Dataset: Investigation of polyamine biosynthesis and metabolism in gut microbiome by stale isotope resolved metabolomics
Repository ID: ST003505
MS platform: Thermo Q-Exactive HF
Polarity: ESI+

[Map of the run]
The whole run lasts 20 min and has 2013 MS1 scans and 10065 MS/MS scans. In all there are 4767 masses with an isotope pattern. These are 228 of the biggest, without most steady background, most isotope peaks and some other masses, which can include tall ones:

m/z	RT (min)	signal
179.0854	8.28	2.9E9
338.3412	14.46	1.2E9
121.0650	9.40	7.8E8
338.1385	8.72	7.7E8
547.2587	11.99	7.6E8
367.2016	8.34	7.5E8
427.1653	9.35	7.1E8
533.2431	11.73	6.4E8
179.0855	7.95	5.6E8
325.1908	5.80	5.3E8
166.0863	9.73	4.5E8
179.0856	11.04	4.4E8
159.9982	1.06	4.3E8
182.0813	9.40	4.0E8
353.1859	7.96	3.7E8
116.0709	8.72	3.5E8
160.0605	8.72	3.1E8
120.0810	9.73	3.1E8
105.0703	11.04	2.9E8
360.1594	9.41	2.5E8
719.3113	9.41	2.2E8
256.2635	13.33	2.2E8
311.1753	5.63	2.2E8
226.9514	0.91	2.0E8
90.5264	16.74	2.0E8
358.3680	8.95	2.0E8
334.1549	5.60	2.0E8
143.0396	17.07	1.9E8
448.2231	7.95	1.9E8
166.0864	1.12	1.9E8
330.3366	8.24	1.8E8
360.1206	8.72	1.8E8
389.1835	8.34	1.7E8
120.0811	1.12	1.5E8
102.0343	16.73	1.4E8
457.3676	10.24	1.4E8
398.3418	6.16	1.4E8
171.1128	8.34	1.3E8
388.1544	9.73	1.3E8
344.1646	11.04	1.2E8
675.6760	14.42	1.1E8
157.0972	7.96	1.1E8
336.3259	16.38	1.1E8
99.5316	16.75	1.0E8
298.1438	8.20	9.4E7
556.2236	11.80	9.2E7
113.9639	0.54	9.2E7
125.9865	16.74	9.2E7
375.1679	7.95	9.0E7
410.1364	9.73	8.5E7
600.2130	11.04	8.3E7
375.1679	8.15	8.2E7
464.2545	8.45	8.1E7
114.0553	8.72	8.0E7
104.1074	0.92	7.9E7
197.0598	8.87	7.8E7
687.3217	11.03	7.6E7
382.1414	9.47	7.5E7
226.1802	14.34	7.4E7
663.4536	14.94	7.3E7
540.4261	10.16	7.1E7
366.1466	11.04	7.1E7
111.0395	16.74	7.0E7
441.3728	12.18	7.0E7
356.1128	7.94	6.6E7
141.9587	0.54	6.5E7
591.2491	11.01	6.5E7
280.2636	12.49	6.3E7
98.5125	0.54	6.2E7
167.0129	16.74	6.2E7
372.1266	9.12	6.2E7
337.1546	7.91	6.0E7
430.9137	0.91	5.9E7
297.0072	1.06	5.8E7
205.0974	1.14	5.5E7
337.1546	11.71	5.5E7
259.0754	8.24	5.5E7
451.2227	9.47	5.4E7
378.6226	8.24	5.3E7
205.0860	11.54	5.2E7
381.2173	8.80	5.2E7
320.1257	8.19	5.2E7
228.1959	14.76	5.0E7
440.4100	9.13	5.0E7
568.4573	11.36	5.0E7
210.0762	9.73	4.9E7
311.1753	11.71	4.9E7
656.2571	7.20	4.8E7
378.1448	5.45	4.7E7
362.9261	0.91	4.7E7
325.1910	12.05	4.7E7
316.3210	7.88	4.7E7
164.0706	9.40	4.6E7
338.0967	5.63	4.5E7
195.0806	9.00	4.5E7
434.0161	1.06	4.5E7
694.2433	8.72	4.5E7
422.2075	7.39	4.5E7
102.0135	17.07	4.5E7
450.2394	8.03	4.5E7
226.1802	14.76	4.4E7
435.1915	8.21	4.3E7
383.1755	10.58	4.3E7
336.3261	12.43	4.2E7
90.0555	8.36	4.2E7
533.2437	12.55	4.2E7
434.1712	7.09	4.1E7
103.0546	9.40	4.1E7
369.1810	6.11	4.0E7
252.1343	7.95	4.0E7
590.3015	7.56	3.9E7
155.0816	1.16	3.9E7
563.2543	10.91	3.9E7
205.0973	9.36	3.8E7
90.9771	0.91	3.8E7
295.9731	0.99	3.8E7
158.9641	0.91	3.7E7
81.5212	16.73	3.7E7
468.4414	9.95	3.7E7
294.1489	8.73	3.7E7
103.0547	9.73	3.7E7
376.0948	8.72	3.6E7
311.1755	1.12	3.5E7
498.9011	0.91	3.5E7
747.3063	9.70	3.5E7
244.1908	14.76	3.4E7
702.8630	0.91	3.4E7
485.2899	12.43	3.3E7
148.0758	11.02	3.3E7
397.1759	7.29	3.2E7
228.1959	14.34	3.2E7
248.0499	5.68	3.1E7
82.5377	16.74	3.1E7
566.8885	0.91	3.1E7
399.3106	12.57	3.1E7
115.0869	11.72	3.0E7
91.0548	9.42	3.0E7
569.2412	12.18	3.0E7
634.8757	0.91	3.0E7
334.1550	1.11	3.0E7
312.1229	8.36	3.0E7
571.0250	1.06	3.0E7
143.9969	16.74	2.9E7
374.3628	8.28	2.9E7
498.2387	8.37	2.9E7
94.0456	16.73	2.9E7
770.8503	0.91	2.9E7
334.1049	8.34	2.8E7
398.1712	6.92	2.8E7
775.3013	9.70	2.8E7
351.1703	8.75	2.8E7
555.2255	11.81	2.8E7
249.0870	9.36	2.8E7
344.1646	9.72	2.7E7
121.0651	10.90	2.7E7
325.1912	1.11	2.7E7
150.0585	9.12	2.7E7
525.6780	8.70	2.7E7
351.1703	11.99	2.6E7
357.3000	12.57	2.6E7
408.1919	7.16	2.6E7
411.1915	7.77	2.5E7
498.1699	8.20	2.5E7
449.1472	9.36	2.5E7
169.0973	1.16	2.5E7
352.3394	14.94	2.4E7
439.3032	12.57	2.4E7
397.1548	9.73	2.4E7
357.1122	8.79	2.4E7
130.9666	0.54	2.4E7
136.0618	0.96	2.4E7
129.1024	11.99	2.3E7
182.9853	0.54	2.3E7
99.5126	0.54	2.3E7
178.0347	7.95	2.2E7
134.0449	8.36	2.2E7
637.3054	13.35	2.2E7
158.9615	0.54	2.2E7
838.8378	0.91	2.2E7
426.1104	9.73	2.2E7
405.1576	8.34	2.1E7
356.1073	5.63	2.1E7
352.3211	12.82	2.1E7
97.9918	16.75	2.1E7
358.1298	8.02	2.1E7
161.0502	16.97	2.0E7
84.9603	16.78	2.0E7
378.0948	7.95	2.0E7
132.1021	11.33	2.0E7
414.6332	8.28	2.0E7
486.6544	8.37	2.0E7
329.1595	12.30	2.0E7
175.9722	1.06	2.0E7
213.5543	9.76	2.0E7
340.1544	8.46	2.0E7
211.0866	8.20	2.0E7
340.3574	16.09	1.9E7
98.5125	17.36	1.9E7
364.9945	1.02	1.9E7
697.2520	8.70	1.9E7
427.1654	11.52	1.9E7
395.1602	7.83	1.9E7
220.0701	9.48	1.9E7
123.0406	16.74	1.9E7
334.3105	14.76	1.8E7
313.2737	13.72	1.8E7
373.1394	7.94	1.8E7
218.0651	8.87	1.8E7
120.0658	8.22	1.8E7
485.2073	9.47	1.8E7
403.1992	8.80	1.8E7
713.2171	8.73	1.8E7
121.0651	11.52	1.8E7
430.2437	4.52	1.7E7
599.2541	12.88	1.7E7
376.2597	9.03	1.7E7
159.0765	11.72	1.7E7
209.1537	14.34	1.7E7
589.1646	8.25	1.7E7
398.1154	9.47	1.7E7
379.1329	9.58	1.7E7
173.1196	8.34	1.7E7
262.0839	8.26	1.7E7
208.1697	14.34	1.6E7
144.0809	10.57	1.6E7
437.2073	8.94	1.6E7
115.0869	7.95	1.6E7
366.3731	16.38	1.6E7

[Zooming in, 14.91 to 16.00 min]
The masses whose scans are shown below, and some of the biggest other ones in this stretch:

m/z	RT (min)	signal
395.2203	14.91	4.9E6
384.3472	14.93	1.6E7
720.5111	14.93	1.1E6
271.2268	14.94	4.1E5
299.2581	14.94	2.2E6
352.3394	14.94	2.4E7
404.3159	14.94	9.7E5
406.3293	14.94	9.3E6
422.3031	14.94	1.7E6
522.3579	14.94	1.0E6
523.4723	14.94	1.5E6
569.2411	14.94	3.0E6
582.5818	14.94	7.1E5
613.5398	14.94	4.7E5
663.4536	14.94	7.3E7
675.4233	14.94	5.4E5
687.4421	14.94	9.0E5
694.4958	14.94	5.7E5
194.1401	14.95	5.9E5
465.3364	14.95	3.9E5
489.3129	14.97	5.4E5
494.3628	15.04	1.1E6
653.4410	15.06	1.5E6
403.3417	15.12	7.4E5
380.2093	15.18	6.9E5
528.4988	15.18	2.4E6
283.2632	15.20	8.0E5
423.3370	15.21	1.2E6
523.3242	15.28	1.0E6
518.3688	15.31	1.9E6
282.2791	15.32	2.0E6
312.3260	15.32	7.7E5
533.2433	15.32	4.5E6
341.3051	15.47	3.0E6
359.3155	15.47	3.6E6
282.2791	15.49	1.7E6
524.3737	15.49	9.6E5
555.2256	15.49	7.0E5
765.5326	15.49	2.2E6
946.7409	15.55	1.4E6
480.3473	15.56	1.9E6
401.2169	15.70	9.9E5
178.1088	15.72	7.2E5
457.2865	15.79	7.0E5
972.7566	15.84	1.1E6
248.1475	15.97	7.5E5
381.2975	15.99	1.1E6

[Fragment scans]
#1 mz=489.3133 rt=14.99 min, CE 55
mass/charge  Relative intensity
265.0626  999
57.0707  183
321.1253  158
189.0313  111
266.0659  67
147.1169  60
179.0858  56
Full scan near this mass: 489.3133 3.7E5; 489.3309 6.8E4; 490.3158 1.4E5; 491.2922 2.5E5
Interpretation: Tentatively bis(2,4-ditert-butylphenyl) methyl phosphate, COP(=O)(Oc1ccc(C(C)(C)C)cc1C(C)(C)C)Oc1ccc(C(C)(C)C)cc1C(C)(C)C or a related isomer (C29H45O4P, [M+H]+). Likely class: Organic phosphoric acids and derivatives.
Peaks:
57.0707: C4H9+
147.1169: C11H15+
179.0858: C14H11+
189.0313: C7H10O4P+
265.0626: C13H14O4P+
Structure candidates for C29H45O4P [M+H]+, most likely first:
bis(2,4-ditert-butylphenyl) methyl phosphate, COP(=O)(Oc1ccc(C(C)(C)C)cc1C(C)(C)C)Oc1ccc(C(C)(C)C)cc1C(C)(C)C, p=40%
Cc1cc(C(C)(C)C)c(OP(=O)(O)Oc2ccc(C(C)(C)C)cc2C(C)(C)C)c(C(C)(C)C)c1 (in silico), p=3%
something else, p=57%

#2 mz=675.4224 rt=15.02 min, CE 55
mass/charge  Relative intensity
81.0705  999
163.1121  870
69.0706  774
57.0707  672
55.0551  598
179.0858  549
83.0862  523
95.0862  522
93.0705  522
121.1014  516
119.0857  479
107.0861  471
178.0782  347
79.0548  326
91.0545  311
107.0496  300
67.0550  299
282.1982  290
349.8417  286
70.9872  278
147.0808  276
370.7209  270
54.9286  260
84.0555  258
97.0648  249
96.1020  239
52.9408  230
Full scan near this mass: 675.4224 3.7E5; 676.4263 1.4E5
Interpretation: Fragments with one fitting formula: 163.1121 C11H15O+, 121.1014 C9H13+, 119.0857 C9H11+, 107.0861 C8H11+, 107.0496 C7H7O+, 97.0648 C6H9O+, 95.0862 C7H11+, 93.0705 C7H9+, 91.0545 C7H7+, 83.0862 C6H11+, 81.0705 C6H9+, 79.0548 C6H7+, 69.0706 C5H9+, 67.0550 C5H7+. Often a marker: 91.0545 (benzyl or tropylium); isomers are possible. Ranked ion formulas (unconfirmed): C40H60NaO7+, score 0.08. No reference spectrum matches.

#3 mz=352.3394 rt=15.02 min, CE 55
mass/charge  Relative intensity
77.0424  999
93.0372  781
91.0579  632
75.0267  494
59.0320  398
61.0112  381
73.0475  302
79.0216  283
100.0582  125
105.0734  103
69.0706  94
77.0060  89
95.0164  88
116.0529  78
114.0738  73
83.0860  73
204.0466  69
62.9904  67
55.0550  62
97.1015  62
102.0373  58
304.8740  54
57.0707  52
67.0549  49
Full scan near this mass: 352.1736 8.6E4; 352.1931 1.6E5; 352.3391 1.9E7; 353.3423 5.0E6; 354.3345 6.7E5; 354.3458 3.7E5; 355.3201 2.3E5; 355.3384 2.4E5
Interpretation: Fragments with one fitting formula: 97.1015 C7H13+, 83.0860 C6H11+, 69.0706 C5H9+. No formula scored well. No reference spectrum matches.

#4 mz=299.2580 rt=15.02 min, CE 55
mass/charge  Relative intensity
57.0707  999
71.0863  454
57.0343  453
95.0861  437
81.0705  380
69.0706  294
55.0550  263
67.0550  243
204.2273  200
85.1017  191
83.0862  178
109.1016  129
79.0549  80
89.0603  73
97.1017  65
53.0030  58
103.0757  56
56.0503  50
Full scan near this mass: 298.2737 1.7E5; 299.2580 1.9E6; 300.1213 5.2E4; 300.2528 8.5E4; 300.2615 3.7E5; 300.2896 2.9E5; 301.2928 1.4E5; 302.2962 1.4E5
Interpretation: A weak lead: MG 15:0, C18H36O4, [M+H-H2O]+.
Peaks:
53.0030: C3HO+
55.0550: C4H7+
57.0343: C3H5O+
57.0707: C4H9+
67.0550: C5H7+
69.0706: C5H9+
71.0863: C5H11+
79.0549: C6H7+
81.0705: C6H9+
83.0862: C6H11+
85.1017: C6H13+
95.0861: C7H11+
97.1017: C7H13+
103.0757: C5H11O2+
109.1016: C8H13+

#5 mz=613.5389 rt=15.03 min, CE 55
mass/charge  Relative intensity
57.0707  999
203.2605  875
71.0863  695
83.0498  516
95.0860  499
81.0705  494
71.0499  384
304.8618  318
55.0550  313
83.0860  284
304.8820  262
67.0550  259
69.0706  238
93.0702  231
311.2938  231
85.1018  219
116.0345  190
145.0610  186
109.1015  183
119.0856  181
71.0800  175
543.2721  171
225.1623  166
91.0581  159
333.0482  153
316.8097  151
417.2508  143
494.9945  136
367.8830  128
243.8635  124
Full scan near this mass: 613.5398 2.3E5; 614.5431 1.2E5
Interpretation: Fragments with one fitting formula: 145.0610 C5H9N2O3+, 119.0856 C9H11+, 116.0345 C4H6NO3+, 109.1015 C8H13+, 95.0860 C7H11+, 93.0702 C7H9+, 85.1018 C6H13+, 83.0860 C6H11+, 83.0498 C5H7O+, 81.0705 C6H9+, 71.0863 C5H11+, 71.0499 C4H7O+, 69.0706 C5H9+, 67.0550 C5H7+. No formula scored well. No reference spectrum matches.

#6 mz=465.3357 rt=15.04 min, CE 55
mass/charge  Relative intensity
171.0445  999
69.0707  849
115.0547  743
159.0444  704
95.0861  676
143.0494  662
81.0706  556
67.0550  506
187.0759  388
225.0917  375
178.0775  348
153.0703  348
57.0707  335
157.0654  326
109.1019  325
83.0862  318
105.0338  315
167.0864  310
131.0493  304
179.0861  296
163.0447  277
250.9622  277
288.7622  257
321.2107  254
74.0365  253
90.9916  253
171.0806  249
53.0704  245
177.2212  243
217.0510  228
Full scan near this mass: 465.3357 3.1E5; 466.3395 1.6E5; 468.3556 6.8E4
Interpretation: Fragments with one fitting formula: 167.0864 C13H11+, 143.0494 C10H7O+, 131.0493 C9H7O+, 115.0547 C9H7+, 109.1019 C8H13+, 95.0861 C7H11+, 83.0862 C6H11+, 81.0706 C6H9+. No formula scored well. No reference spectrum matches.

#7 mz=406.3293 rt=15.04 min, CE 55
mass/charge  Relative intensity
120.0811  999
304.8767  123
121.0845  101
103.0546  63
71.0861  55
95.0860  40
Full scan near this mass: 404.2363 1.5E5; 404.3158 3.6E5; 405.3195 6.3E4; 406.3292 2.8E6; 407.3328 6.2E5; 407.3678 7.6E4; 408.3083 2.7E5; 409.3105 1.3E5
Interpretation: Composition C23H45NNaO3+; not identified further. This ion alone may not settle the call.
Peaks:
71.0861: C5H11+
95.0860: C7H11+
103.0546: C8H7+
120.0811: C8H10N+

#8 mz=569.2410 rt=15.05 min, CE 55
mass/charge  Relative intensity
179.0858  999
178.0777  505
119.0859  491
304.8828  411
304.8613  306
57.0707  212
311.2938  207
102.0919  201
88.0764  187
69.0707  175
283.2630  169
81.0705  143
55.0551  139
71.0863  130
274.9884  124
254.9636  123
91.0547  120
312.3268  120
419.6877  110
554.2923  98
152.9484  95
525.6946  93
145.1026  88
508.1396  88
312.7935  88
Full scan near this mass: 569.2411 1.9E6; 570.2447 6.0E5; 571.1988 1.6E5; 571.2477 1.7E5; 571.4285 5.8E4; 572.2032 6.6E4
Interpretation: Likely formula C35H34N2O4 ([M+Na]+, ion C35H34N2NaO4+). This ion alone may not settle the call.
Peaks:
55.0551: C4H7+
57.0707: C4H9+
69.0707: C5H9+
71.0863: C5H11+
81.0705: C6H9+
88.0764: C4H10NO+
91.0547: C7H7+
102.0919: C5H12NO+
119.0859: C9H11+
145.1026: C11H13+
178.0777: C14H10+•
179.0858: C14H11+

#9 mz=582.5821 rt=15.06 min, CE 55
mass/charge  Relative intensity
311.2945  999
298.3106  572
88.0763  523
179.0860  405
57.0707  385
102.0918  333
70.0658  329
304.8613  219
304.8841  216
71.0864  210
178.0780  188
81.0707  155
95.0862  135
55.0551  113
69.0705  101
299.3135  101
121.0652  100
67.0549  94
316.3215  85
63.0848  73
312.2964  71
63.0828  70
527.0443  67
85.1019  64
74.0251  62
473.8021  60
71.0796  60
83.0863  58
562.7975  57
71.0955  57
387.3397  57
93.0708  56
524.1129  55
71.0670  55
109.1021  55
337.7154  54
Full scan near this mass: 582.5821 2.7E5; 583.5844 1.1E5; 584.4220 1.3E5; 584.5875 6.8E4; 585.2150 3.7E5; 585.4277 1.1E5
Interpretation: Composition C37H76NO3+; not identified further.

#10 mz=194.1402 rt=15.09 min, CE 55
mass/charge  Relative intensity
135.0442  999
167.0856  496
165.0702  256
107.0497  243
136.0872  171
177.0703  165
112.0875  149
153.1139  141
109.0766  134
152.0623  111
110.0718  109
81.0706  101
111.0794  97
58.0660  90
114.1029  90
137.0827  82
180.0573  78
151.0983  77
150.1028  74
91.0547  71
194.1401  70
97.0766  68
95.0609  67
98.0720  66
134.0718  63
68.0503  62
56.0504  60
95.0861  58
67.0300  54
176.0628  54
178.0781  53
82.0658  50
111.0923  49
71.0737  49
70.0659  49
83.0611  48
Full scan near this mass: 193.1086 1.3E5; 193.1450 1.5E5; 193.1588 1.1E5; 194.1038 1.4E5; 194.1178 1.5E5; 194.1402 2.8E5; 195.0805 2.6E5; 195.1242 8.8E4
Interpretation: Composition C9H16N5+; not identified further. This ion alone may not settle the call. Much of the strong signal is not assigned to this ion. The spectrum may be mixed.

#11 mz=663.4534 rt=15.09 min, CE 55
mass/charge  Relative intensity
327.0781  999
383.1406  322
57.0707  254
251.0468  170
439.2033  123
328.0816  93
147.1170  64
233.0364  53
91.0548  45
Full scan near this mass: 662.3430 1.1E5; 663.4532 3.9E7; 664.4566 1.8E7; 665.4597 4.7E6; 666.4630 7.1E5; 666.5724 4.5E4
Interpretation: Likely formula C42H63O4P ([M+H]+, ion C42H64O4P+).

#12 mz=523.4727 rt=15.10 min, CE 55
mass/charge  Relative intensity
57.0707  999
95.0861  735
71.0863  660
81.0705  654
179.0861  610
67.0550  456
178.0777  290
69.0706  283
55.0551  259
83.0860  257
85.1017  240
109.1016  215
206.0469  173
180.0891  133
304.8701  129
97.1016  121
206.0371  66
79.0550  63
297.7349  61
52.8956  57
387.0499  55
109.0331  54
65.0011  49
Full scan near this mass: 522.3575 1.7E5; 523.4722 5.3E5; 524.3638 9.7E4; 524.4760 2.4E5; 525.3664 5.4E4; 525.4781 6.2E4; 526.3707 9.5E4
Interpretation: Likely formula C33H64O5 ([M+H-H2O]+, ion C33H63O4+). Likely class: Glycerolipids.
Peaks:
55.0551: C4H7+
57.0707: C4H9+
67.0550: C5H7+
69.0706: C5H9+
71.0863: C5H11+
79.0550: C6H7+
81.0705: C6H9+
83.0860: C6H11+
85.1017: C6H13+
95.0861: C7H11+
97.1016: C7H13+
109.1016: C8H13+

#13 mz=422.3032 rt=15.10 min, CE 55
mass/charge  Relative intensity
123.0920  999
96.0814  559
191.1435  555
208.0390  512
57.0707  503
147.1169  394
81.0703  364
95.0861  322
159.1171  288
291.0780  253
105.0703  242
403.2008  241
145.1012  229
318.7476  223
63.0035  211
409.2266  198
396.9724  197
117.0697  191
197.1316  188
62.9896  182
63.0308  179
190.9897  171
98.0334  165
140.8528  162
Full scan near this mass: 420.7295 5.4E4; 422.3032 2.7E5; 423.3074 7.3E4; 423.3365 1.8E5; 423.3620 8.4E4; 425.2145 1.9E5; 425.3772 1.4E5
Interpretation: Comes out with scan 7, and together they fit one molecule, C23H45NO3, as [M+Na]+ there and [M+K]+ here. So this ion is probably C23H45KNO3+.
Peaks:
57.0707: C4H9+
81.0703: C6H9+
95.0861: C7H11+
96.0814: C6H10N+
105.0703: C8H9+
117.0697: C9H9+
145.1012: C11H13+
147.1169: C11H15+
159.1171: C12H15+
191.1435: C13H19O+
197.1316: C10H22KO+

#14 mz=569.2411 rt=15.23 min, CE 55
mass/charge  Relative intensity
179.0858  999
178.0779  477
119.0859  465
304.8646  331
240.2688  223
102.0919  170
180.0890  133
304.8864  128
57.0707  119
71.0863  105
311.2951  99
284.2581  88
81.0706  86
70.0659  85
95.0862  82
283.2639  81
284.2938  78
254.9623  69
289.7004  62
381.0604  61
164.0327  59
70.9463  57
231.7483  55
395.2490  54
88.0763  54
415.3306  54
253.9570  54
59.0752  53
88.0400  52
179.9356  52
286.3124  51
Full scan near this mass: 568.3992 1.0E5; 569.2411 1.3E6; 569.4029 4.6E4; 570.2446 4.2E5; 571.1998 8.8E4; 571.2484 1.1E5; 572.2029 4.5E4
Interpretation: Likely formula C35H34N2O4 ([M+Na]+, ion C35H34N2NaO4+). This ion alone may not settle the call.
Peaks:
57.0707: C4H9+
70.0659: C4H8N+
71.0863: C5H11+
81.0706: C6H9+
88.0400: C3H6NO2+
88.0763: C4H10NO+
95.0862: C7H11+
102.0919: C5H12NO+
119.0859: C9H11+
164.0327: C6H7NNaO3+
178.0779: C14H10+•
179.0858: C14H11+
395.2490: C28H31N2+

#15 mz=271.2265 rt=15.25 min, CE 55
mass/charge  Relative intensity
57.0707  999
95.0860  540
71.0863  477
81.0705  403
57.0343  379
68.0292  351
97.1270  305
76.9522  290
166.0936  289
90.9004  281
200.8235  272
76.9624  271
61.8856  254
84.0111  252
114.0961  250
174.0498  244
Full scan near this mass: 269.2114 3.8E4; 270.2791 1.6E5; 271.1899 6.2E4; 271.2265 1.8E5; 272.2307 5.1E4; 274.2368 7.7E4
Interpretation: Ion formula probably C16H31O3+. Much of the strong signal is not assigned to this ion.

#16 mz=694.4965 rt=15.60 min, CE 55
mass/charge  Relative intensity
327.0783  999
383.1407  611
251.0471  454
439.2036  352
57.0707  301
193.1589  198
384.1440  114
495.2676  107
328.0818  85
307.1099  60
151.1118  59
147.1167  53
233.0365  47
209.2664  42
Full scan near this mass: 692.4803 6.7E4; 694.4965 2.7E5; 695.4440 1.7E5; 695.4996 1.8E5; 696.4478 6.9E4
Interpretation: Ion formula probably C43H69NO4P+.

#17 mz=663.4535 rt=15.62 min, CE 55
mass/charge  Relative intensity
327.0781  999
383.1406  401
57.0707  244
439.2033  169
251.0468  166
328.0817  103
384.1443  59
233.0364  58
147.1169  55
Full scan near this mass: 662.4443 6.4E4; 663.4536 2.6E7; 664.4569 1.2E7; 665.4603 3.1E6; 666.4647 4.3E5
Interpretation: Likely formula C42H63O4P ([M+H]+, ion C42H64O4P+).

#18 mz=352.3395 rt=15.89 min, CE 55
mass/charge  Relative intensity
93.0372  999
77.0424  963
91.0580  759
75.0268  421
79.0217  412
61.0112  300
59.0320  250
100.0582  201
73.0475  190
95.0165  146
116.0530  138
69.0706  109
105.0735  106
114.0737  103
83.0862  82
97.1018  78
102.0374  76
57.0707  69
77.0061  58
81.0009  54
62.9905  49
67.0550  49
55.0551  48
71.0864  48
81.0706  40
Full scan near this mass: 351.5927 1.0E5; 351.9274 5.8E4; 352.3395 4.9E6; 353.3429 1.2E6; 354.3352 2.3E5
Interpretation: Fragments with one fitting formula: 97.1018 C7H13+, 83.0862 C6H11+, 69.0706 C5H9+. No formula scored well. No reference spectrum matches.

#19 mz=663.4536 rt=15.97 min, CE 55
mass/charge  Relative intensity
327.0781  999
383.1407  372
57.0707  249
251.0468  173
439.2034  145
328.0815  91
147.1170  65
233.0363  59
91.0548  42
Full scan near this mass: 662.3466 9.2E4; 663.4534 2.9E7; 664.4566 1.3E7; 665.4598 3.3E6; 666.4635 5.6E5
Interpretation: Likely formula C42H63O4P ([M+H]+, ion C42H64O4P+).

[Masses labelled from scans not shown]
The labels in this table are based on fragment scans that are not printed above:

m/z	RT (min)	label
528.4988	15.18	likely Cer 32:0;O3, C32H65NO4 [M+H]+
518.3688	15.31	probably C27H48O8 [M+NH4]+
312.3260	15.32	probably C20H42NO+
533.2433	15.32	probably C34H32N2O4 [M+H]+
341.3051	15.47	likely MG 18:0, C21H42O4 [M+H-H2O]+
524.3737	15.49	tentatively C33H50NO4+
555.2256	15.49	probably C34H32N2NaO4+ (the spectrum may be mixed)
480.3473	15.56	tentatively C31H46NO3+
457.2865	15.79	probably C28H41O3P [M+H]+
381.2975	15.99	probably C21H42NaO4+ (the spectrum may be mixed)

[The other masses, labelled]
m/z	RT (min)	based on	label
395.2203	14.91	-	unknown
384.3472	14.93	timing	probably [M+H]+ of the molecule that gives 406.3293 (C23H45NO3)
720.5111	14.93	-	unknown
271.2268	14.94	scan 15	tentatively C16H31O3+ (the spectrum may be mixed)
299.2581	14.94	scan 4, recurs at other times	tentatively MG 15:0, C18H36O4 [M+H-H2O]+ (perhaps background, or a peak's tail)
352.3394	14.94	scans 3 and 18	unknown
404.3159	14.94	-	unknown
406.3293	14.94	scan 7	probably C23H45NNaO3+, which with 384.3472 and 422.3031 fits [M+Na]+ of C23H45NO3
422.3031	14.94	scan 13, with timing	probably [M+K]+ of the molecule that gives 406.3293 (C23H45NO3)
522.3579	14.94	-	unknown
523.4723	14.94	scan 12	probably C33H64O5 [M+H-H2O]+
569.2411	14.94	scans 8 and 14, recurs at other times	probably C35H34N2O4 [M+Na]+ (perhaps background, or a peak's tail)
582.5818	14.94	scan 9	probably C37H76NO3+
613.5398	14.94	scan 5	unknown
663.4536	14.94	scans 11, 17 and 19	probably C42H63O4P [M+H]+
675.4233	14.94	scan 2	unknown
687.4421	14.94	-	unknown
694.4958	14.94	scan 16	tentatively C43H69NO4P+
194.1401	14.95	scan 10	probably C9H16N5+ (the spectrum may be mixed)
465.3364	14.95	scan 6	unknown
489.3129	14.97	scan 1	tentatively bis(2,4-ditert-butylphenyl) methyl phosphate or an isomer, C29H45O4P [M+H]+, usually a lab contaminant
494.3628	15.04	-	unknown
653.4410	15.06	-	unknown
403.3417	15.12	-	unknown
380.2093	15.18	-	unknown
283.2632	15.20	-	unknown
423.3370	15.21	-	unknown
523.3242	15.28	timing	probably [M+Na]+ of the molecule that gives 518.3688 (C27H48O8)
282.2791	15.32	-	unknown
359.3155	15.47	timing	probably [M+H]+ of the molecule that gives 341.3051 (likely MG 18:0)
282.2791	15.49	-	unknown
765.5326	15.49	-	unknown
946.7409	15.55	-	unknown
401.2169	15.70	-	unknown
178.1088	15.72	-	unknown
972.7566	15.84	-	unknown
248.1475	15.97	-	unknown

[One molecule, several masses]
- At 14.94 min, 3 masses probably come from one molecule, C23H45NO3: 406.3293 [M+Na]+, 384.3472 [M+H]+ and 422.3031 [M+K]+.
- At 15.31 min, 2 masses probably come from one molecule, C27H48O8: 518.3688 [M+NH4]+ and 523.3242 [M+Na]+.
- At 15.47 min, 2 masses probably come from one molecule, likely MG 18:0 (C21H42O4): 341.3051 [M+H-H2O]+ and 359.3155 [M+H]+.